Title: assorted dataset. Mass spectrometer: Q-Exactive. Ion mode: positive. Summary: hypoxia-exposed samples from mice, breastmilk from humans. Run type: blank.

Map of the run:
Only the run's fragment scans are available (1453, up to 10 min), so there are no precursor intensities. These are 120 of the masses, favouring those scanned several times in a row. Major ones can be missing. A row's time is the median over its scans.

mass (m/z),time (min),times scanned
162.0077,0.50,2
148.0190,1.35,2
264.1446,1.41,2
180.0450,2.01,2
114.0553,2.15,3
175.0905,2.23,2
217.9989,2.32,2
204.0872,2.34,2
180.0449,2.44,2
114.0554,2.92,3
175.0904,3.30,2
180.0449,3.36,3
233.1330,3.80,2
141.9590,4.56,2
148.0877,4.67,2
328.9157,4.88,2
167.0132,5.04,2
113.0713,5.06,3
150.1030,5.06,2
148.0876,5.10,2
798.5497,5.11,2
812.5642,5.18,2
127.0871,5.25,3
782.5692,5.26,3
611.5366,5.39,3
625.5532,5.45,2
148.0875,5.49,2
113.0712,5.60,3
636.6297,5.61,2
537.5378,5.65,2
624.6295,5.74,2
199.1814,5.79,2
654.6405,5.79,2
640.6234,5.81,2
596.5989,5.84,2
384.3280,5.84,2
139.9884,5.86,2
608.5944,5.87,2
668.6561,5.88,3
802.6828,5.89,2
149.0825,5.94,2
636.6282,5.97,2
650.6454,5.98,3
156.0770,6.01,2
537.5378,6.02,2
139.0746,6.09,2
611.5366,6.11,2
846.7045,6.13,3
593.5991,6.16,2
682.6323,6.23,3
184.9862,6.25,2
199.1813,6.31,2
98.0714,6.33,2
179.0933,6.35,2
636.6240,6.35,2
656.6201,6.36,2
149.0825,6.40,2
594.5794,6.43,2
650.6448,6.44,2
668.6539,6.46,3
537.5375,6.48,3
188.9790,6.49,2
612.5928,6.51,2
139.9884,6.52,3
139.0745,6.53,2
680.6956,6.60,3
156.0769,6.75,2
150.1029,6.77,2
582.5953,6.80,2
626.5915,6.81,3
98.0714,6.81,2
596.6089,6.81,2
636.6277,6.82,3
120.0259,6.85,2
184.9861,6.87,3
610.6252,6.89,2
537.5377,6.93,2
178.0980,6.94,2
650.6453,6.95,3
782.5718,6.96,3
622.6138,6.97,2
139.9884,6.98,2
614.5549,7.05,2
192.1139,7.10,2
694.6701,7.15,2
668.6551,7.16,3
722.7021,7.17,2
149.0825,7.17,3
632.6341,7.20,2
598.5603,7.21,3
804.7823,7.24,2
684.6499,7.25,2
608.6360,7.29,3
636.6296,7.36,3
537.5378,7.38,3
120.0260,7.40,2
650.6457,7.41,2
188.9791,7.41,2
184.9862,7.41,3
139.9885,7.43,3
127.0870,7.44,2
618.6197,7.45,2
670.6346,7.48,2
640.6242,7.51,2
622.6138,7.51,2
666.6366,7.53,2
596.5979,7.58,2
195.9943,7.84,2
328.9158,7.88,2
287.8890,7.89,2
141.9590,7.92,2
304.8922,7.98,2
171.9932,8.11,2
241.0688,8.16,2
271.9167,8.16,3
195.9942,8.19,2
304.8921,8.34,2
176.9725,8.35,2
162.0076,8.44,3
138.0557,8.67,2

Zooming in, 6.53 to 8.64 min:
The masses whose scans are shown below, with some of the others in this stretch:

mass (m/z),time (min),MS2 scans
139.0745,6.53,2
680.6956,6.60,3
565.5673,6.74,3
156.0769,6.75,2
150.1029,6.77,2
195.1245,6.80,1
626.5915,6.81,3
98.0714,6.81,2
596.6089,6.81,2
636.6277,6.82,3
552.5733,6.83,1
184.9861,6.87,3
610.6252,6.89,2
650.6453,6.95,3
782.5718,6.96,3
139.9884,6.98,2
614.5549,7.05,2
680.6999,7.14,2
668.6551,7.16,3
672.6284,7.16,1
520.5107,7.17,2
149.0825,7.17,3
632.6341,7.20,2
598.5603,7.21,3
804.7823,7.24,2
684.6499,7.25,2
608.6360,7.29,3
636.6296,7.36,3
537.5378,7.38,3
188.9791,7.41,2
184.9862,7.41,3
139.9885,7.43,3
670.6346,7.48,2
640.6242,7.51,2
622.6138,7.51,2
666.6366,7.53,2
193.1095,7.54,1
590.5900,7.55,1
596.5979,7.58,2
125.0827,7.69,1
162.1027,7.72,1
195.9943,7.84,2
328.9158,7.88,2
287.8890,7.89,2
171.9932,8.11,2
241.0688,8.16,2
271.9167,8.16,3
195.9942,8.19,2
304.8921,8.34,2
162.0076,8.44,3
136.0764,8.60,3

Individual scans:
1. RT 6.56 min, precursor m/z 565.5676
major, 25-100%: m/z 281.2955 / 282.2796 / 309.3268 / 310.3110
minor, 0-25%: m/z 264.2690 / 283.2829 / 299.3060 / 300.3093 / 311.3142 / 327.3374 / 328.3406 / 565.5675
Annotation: Likely N-[2-(hexadecanoylamino)ethyl]octadecanamide, CCCCCCCCCCCCCCCCCC(=O)NCCNC(=O)CCCCCCCCCCCCCCC or a close isomer (C36H72N2O2, [M+H]+). (p = 0.73). Class: Fatty Acyls.
Peak formulas, by exact mass: 565.5675: precursor; 327.3374: C20H43N2O+; 310.3110: C20H40NO+; 309.3268: C20H41N2+; 299.3060: C18H39N2O+; 282.2796: C18H36NO+; 281.2955: C18H37N2+; 264.2690: C18H34N+

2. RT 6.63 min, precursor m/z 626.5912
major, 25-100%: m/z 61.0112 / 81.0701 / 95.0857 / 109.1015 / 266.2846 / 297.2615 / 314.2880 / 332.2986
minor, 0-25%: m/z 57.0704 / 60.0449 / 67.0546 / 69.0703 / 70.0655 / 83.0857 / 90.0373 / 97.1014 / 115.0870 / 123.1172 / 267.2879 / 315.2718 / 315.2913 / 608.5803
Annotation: Tentative composition C39H80NO2S+. (p = 0.59).
Chance of each structure for C39H79NO2S [M+H]+: CCCCCCCCCCCCCCCCCCCC(=O)NC(CSC)C(O)CCCCCCCCCCCCCCC (in silico) (12%); not listed (88%)
Peak formulas, by exact mass: 608.5803: C39H78NOS+ (H2O lost); 332.2986: C19H42NOS+; 315.2718: C19H39OS+; 314.2880: C19H40NS+; 297.2615: C19H37S+; 266.2846: C18H36N+; 123.1172: C9H15+; 109.1015: C8H13+; 97.1014: C7H13+; 95.0857: C7H11+; 90.0373: C3H8NS+; 83.0857: C6H11+; 81.0701: C6H9+; 70.0655: C4H8N+; 69.0703: C5H9+; 67.0546: C5H7+; 61.0112: C2H5S+; 60.0449: C2H6NO+; 57.0704: C4H9+

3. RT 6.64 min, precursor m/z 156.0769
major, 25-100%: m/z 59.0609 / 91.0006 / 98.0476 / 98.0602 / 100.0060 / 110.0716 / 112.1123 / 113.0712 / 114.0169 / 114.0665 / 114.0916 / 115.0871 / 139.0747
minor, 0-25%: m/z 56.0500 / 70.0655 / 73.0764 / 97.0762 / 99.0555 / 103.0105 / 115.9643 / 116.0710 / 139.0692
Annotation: Ion C6H10N3O2+, likely [M+H]+ of C6H9N3O2; structure open. (p = 0.70).
Peak formulas, by exact mass: 139.0747: C6H9N3O+•; 116.0710: C5H10NO2+ (CN2 lost); 114.0665: C4H8N3O+ (C2H2O lost); 113.0712: C5H9N2O+ (HNCO lost); 110.0716: C5H8N3+ (CH2O2 lost); 99.0555: C4H7N2O+ (C2H3NO lost); 98.0602: C5H8NO+ (CH2N2O lost); 97.0762: C5H9N2+ (CHNO2 lost); 73.0764: C3H9N2+ (C3HNO2 lost); 70.0655: C4H8N+ (C2H2N2O2 lost); 59.0609: C2H7N2+ (C4H3NO2 lost); 56.0500: C3H6N+

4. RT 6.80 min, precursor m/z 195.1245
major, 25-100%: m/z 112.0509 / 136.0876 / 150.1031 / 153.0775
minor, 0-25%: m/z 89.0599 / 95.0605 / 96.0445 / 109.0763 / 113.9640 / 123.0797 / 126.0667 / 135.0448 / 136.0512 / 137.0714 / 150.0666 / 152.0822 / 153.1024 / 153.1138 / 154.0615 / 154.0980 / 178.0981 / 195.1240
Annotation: Tentative composition C9H15N4O+. This ion alone may not settle the call. (p = 0.83).
Peak formulas, by exact mass: 195.1240: precursor; 178.0981: C9H12N3O+ (NH3 lost); 154.0980: C7H12N3O+ (C2H3N lost); 153.1138: C7H13N4+ (C2H2O lost); 153.1024: C8H13N2O+ (CH2N2 lost); 153.0775: C6H9N4O+ (C3H6 lost); 152.0822: C7H10N3O+ (C2H5N lost); 150.1031: C8H12N3+ (CH3NO lost); 150.0666: C7H8N3O+ (C2H7N lost); 137.0714: C7H9N2O+ (C2H6N2 lost); 136.0876: C7H10N3+ (C2H5NO lost); 136.0512: C6H6N3O+ (C3H9N lost); 126.0667: C5H8N3O+ (C4H7N lost); 123.0797: C6H9N3+•; 112.0509: C4H6N3O+ (C5H9N lost); 109.0763: C6H9N2+ (C3H6N2O lost); 96.0445: C5H6NO+ (C4H9N3 lost); 95.0605: C5H7N2+

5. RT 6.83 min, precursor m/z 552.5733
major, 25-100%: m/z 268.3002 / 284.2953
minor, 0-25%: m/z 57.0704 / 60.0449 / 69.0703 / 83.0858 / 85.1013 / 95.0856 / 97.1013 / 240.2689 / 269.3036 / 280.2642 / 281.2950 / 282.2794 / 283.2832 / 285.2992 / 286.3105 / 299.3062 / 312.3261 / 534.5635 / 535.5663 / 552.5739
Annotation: Ion C36H74NO2+, likely [M+H]+ of C36H73NO2; structure open. (p = 0.93).
Chance of each structure for C36H73NO2 [M+H]+: N-[(2S,3R)-3-hydroxyoctadecan-2-yl]octadecanamide, CCCCCCCCCCCCCCCCCC(=O)NC(C)C(O)CCCCCCCCCCCCCCC (25%); N-(12-hydroxyoctadecyl)octadecanamide, CCCCCCCCCCCCCCCCCC(=O)NCCCCCCCCCCCC(O)CCCCCC (6%); not listed (69%)
Peak formulas, by exact mass: 552.5739: precursor; 534.5635: C36H72NO+ (H2O lost); 286.3105: C18H40NO+; 284.2953: C18H38NO+; 282.2794: C18H36NO+; 280.2642: C18H34NO+; 268.3002: C18H38N+; 240.2689: C16H34N+; 97.1013: C7H13+; 95.0856: C7H11+; 83.0858: C6H11+; 69.0703: C5H9+; 57.0704: C4H9+

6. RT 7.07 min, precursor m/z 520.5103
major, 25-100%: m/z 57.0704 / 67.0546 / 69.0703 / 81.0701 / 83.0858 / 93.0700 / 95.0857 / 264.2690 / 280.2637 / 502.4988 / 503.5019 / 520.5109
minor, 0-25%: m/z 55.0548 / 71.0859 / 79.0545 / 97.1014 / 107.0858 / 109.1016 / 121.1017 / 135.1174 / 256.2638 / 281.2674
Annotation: Ion formula C34H66NO2+; adduct and structure open. (p = 0.94).
Peak formulas, by exact mass: 520.5109: precursor; 502.4988: C34H64NO+ (H2O lost); 280.2637: C18H34NO+; 264.2690: C18H34N+; 256.2638: C16H34NO+; 135.1174: C10H15+; 121.1017: C9H13+; 109.1016: C8H13+; 107.0858: C8H11+; 97.1014: C7H13+; 95.0857: C7H11+; 93.0700: C7H9+; 83.0858: C6H11+; 81.0701: C6H9+; 79.0545: C6H7+; 71.0859: C5H11+; 69.0703: C5H9+; 67.0546: C5H7+; 57.0704: C4H9+; 55.0548: C4H7+

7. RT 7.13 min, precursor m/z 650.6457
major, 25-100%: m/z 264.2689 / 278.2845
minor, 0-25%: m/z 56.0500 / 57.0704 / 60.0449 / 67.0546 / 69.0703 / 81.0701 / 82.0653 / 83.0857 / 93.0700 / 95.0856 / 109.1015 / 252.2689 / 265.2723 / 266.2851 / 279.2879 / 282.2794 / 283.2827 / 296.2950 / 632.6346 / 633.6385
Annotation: Lipid: Cer 42:1;O2 (C42H83NO3, [M+H]+).
Peak formulas, by exact mass: 296.2950: C19H38NO+; 282.2794: C18H36NO+; 278.2845: C19H36N+; 266.2851: C18H36N+; 264.2689: C18H34N+; 252.2689: C17H34N+; 95.0856: C7H11+; 82.0653: C5H8N+

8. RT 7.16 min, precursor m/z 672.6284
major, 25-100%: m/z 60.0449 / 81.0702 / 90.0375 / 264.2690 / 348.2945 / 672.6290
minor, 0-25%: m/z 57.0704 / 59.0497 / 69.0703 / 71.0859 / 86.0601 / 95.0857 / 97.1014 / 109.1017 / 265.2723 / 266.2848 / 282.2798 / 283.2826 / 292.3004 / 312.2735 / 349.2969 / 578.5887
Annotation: Ion formula C42H83NNaO3+; adduct and structure open. (p = 0.94). Class: Sphingolipids. This ion alone may not settle the call.
Peak formulas, by exact mass: 672.6290: precursor; 578.5887: C38H76NO2+ (C4H7NaO lost); 292.3004: C20H38N+; 282.2798: C18H36NO+; 266.2848: C18H36N+; 264.2690: C18H34N+; 109.1017: C8H13+; 97.1014: C7H13+; 95.0857: C7H11+; 86.0601: C4H8NO+; 81.0702: C6H9+; 71.0859: C5H11+; 69.0703: C5H9+; 60.0449: C2H6NO+; 59.0497: C3H7O+; 57.0704: C4H9+

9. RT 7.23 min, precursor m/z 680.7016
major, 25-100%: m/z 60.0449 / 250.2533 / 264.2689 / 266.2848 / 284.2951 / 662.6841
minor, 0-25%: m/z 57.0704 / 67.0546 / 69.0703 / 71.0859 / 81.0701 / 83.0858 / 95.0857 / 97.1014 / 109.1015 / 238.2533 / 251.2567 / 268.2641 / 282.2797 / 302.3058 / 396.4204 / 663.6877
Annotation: Low-mass fragments fit 109.1015 C8H13+, 97.1014 C7H13+, 95.0857 C7H11+, 83.0858 C6H11+, 81.0701 C6H9+, 71.0859 C5H11+, 69.0703 C5H9+, 67.0546 C5H7+, 60.0449 C2H6NO+, 57.0704 C4H9+. No confident formula. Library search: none.

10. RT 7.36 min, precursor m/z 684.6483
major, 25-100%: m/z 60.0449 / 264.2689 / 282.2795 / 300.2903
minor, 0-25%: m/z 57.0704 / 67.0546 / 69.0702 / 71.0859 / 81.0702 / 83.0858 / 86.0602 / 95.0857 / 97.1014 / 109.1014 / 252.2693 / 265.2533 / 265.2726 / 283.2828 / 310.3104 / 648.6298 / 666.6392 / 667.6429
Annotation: Ion C42H86NO5+, likely [M+H]+ of C42H85NO5; structure open. (p = 0.99). Class: Sphingolipids.
Peak formulas, by exact mass: 666.6392: C42H84NO4+ (H2O lost); 648.6298: C42H82NO3+ (2 H2O lost); 310.3104: C20H40NO+; 300.2903: C18H38NO2+; 282.2795: C18H36NO+; 265.2533: C18H33O+; 264.2689: C18H34N+; 252.2693: C17H34N+; 109.1014: C8H13+; 97.1014: C7H13+; 95.0857: C7H11+; 86.0602: C4H8NO+; 83.0858: C6H11+; 81.0702: C6H9+; 71.0859: C5H11+; 69.0702: C5H9+; 67.0546: C5H7+; 60.0449: C2H6NO+; 57.0704: C4H9+

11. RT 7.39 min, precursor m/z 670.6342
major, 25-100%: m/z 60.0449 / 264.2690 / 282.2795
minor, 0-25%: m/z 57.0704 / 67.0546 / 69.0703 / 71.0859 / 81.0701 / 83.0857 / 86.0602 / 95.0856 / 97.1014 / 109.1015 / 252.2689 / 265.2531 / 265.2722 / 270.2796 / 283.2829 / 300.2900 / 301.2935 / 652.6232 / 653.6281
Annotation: Ion formula C41H84NO5+; adduct and structure open. (p = 0.99). Class: Sphingolipids.
Peak formulas, by exact mass: 652.6232: C41H82NO4+ (H2O lost); 300.2900: C18H38NO2+; 282.2795: C18H36NO+; 270.2796: C17H36NO+; 265.2531: C18H33O+; 264.2690: C18H34N+; 252.2689: C17H34N+; 109.1015: C8H13+; 97.1014: C7H13+; 95.0856: C7H11+; 86.0602: C4H8NO+; 83.0857: C6H11+; 81.0701: C6H9+; 71.0859: C5H11+; 69.0703: C5H9+; 67.0546: C5H7+; 60.0449: C2H6NO+; 57.0704: C4H9+

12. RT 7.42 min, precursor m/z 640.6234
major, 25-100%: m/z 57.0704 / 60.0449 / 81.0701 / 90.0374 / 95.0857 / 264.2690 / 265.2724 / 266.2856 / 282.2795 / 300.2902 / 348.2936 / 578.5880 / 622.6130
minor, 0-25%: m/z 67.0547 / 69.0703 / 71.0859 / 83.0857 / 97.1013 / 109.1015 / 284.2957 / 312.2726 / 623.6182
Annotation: Ion C40H82NO4+, likely [M+H]+ of C40H81NO4; structure open. (p = 0.98). Class: Sphingolipids.
Peak formulas, by exact mass: 622.6130: C40H80NO3+ (H2O lost); 578.5880: C38H76NO2+ (C2H6O2 lost); 300.2902: C18H38NO2+; 284.2957: C18H38NO+; 282.2795: C18H36NO+; 266.2856: C18H36N+; 264.2690: C18H34N+; 109.1015: C8H13+; 97.1013: C7H13+; 95.0857: C7H11+; 83.0857: C6H11+; 81.0701: C6H9+; 71.0859: C5H11+; 69.0703: C5H9+; 67.0547: C5H7+; 60.0449: C2H6NO+; 57.0704: C4H9+

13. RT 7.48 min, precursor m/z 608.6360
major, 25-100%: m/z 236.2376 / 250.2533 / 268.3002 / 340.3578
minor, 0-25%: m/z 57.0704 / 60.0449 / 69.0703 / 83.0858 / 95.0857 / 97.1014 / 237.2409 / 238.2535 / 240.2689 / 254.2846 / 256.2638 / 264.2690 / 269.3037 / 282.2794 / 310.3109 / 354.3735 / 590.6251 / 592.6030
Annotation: Tentative composition C40H82NO2+. A better scan would help confirm this. (p = 0.70).
Peak formulas, by exact mass: 592.6030: C39H78NO2+ (CH4 lost); 590.6251: C40H80NO+ (H2O lost); 354.3735: C23H48NO+; 340.3578: C22H46NO+; 310.3109: C20H40NO+; 282.2794: C18H36NO+; 268.3002: C18H38N+; 264.2690: C18H34N+; 256.2638: C16H34NO+; 254.2846: C17H36N+; 250.2533: C17H32N+; 240.2689: C16H34N+; 238.2535: C16H32N+; 236.2376: C16H30N+; 97.1014: C7H13+; 95.0857: C7H11+; 83.0858: C6H11+; 69.0703: C5H9+; 60.0449: C2H6NO+; 57.0704: C4H9+

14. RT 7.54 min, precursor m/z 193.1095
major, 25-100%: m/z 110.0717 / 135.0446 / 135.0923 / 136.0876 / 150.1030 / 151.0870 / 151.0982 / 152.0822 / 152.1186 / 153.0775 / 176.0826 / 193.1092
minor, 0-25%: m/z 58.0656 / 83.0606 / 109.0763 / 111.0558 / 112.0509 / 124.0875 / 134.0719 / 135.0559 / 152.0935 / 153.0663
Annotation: Neutral losses: NH3 to 176.0826, C2H2O to 151.0982, HNCO to 150.1030. Low-mass fragments fit 152.0822 C7H10N3O+, 150.1030 C8H12N3+, 135.0923 C8H11N2+, 111.0558 C5H7N2O+, 109.0763 C6H9N2+, 83.0606 C4H7N2+, 58.0656 C3H8N+. No confident formula. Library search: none.

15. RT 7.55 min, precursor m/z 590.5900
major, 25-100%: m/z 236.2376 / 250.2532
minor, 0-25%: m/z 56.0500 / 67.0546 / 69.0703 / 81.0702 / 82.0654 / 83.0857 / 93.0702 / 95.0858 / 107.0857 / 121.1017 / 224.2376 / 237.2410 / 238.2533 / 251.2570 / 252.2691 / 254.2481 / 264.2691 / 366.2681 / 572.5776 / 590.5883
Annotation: Lipid Cer 39:1;O2 (C39H77NO3, [M+H-H2O]+); chains and positions are not fixed. (p = 0.93).
Peak formulas, by exact mass: 590.5883: precursor; 264.2691: C18H34N+; 254.2481: C16H32NO+; 252.2691: C17H34N+; 250.2532: C17H32N+; 236.2376: C16H30N+; 224.2376: C15H30N+; 95.0858: C7H11+; 82.0654: C5H8N+; 81.0702: C6H9+; 67.0546: C5H7+

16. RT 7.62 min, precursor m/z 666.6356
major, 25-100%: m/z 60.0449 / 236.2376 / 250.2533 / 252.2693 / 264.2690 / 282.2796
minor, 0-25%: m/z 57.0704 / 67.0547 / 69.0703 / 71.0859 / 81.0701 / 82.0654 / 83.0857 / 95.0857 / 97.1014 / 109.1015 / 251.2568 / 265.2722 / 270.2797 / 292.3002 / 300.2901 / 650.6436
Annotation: Low-mass fragments fit 109.1015 C8H13+, 97.1014 C7H13+, 95.0857 C7H11+, 83.0857 C6H11+, 82.0654 C5H8N+, 81.0701 C6H9+, 71.0859 C5H11+, 69.0703 C5H9+, 67.0547 C5H7+, 60.0449 C2H6NO+, 57.0704 C4H9+. No confident formula. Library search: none.

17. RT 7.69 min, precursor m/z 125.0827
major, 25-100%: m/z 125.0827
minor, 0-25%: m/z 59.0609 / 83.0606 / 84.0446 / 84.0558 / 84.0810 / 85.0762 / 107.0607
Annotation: Ion formula C5H9N4+; adduct and structure open. (p = 1.00).
Peak formulas, by exact mass: 125.0827: precursor; 85.0762: C4H9N2+ (CN2 lost); 84.0558: C3H6N3+ (C2H3N lost); 83.0606: C4H7N2+ (CH2N2 lost); 59.0609: C2H7N2+ (C3H2N2 lost)

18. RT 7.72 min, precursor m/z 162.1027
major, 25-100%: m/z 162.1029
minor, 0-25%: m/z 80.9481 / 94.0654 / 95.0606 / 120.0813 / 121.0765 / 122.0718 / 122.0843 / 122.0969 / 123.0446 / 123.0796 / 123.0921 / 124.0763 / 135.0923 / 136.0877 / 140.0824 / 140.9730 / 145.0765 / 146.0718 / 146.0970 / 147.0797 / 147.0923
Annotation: Tentative composition C9H12N3+. (p = 0.69).
Peak formulas, by exact mass: 162.1029: precursor; 147.0797: C8H9N3+•; 146.0718: C8H8N3+ (CH4 lost); 145.0765: C9H9N2+ (NH3 lost); 136.0877: C7H10N3+ (C2H2 lost); 135.0923: C8H11N2+ (HCN lost); 123.0921: C7H11N2+ (C2HN lost); 123.0796: C6H9N3+•; 122.0969: C8H12N+ (CN2 lost); 122.0843: C7H10N2+•; 122.0718: C6H8N3+ (C3H4 lost); 121.0765: C7H9N2+ (C2H3N lost); 120.0813: C8H10N+ (CH2N2 lost); 95.0606: C5H7N2+ (C4H5N lost); 94.0654: C6H8N+ (C3H4N2 lost)

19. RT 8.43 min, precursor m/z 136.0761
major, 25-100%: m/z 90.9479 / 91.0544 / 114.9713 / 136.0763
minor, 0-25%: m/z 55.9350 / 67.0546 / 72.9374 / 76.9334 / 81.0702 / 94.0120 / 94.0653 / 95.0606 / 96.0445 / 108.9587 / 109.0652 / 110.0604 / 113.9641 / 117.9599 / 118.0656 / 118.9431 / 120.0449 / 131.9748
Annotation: Ion formula C8H10NO+; adduct and structure open.

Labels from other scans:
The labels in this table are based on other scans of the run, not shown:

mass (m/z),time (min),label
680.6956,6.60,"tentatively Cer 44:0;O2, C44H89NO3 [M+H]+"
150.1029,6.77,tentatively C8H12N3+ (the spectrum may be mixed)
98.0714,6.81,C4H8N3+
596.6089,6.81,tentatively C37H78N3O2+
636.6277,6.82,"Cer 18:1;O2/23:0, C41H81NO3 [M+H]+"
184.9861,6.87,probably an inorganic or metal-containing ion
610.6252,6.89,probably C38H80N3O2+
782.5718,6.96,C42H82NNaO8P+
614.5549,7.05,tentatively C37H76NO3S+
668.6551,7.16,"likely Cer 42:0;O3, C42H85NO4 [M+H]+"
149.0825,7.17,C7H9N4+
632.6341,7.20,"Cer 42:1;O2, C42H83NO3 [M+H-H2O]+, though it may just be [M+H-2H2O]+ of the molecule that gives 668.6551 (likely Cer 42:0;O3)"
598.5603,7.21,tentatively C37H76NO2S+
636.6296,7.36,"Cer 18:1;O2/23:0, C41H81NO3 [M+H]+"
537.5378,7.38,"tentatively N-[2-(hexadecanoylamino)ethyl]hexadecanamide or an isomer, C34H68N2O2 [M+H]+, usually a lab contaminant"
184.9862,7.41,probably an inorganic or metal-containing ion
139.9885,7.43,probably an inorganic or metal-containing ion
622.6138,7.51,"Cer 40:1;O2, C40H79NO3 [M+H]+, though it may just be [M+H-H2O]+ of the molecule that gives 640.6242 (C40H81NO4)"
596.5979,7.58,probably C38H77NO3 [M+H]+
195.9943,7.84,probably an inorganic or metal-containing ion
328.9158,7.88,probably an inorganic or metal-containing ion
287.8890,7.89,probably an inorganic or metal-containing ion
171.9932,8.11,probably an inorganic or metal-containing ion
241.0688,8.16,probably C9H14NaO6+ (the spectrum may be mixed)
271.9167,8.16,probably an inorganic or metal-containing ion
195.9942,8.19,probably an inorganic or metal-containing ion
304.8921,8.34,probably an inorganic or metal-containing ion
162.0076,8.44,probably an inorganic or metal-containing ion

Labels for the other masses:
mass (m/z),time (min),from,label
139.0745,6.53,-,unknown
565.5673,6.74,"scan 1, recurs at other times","likely N-[2-(hexadecanoylamino)ethyl]octadecanamide or an isomer, C36H72N2O2 [M+H]+, usually a lab contaminant (perhaps background, or a peak's tail)"
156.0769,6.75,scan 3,probably C6H9N3O2 [M+H]+
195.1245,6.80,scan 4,tentatively C9H15N4O+
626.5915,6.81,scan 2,tentatively C39H80NO2S+
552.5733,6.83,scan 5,probably C36H73NO2 [M+H]+
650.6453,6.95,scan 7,"Cer 42:1;O2, C42H83NO3 [M+H]+"
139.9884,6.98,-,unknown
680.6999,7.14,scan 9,unknown
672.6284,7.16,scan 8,probably C42H83NNaO3+
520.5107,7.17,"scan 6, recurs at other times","C34H66NO2+ (perhaps background, or a peak's tail)"
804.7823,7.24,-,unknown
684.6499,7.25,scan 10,probably C42H85NO5 [M+H]+
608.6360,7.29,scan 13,tentatively C40H82NO2+
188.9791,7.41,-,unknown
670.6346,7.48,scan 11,C41H84NO5+
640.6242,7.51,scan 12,probably C40H81NO4 [M+H]+
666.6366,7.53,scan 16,unknown
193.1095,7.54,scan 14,unknown
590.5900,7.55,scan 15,"Cer 39:1;O2, C39H77NO3 [M+H-H2O]+"
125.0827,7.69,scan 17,C5H9N4+
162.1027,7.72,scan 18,tentatively C9H12N3+
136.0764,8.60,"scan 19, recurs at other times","probably C8H10NO+ (perhaps background, or a peak's tail)"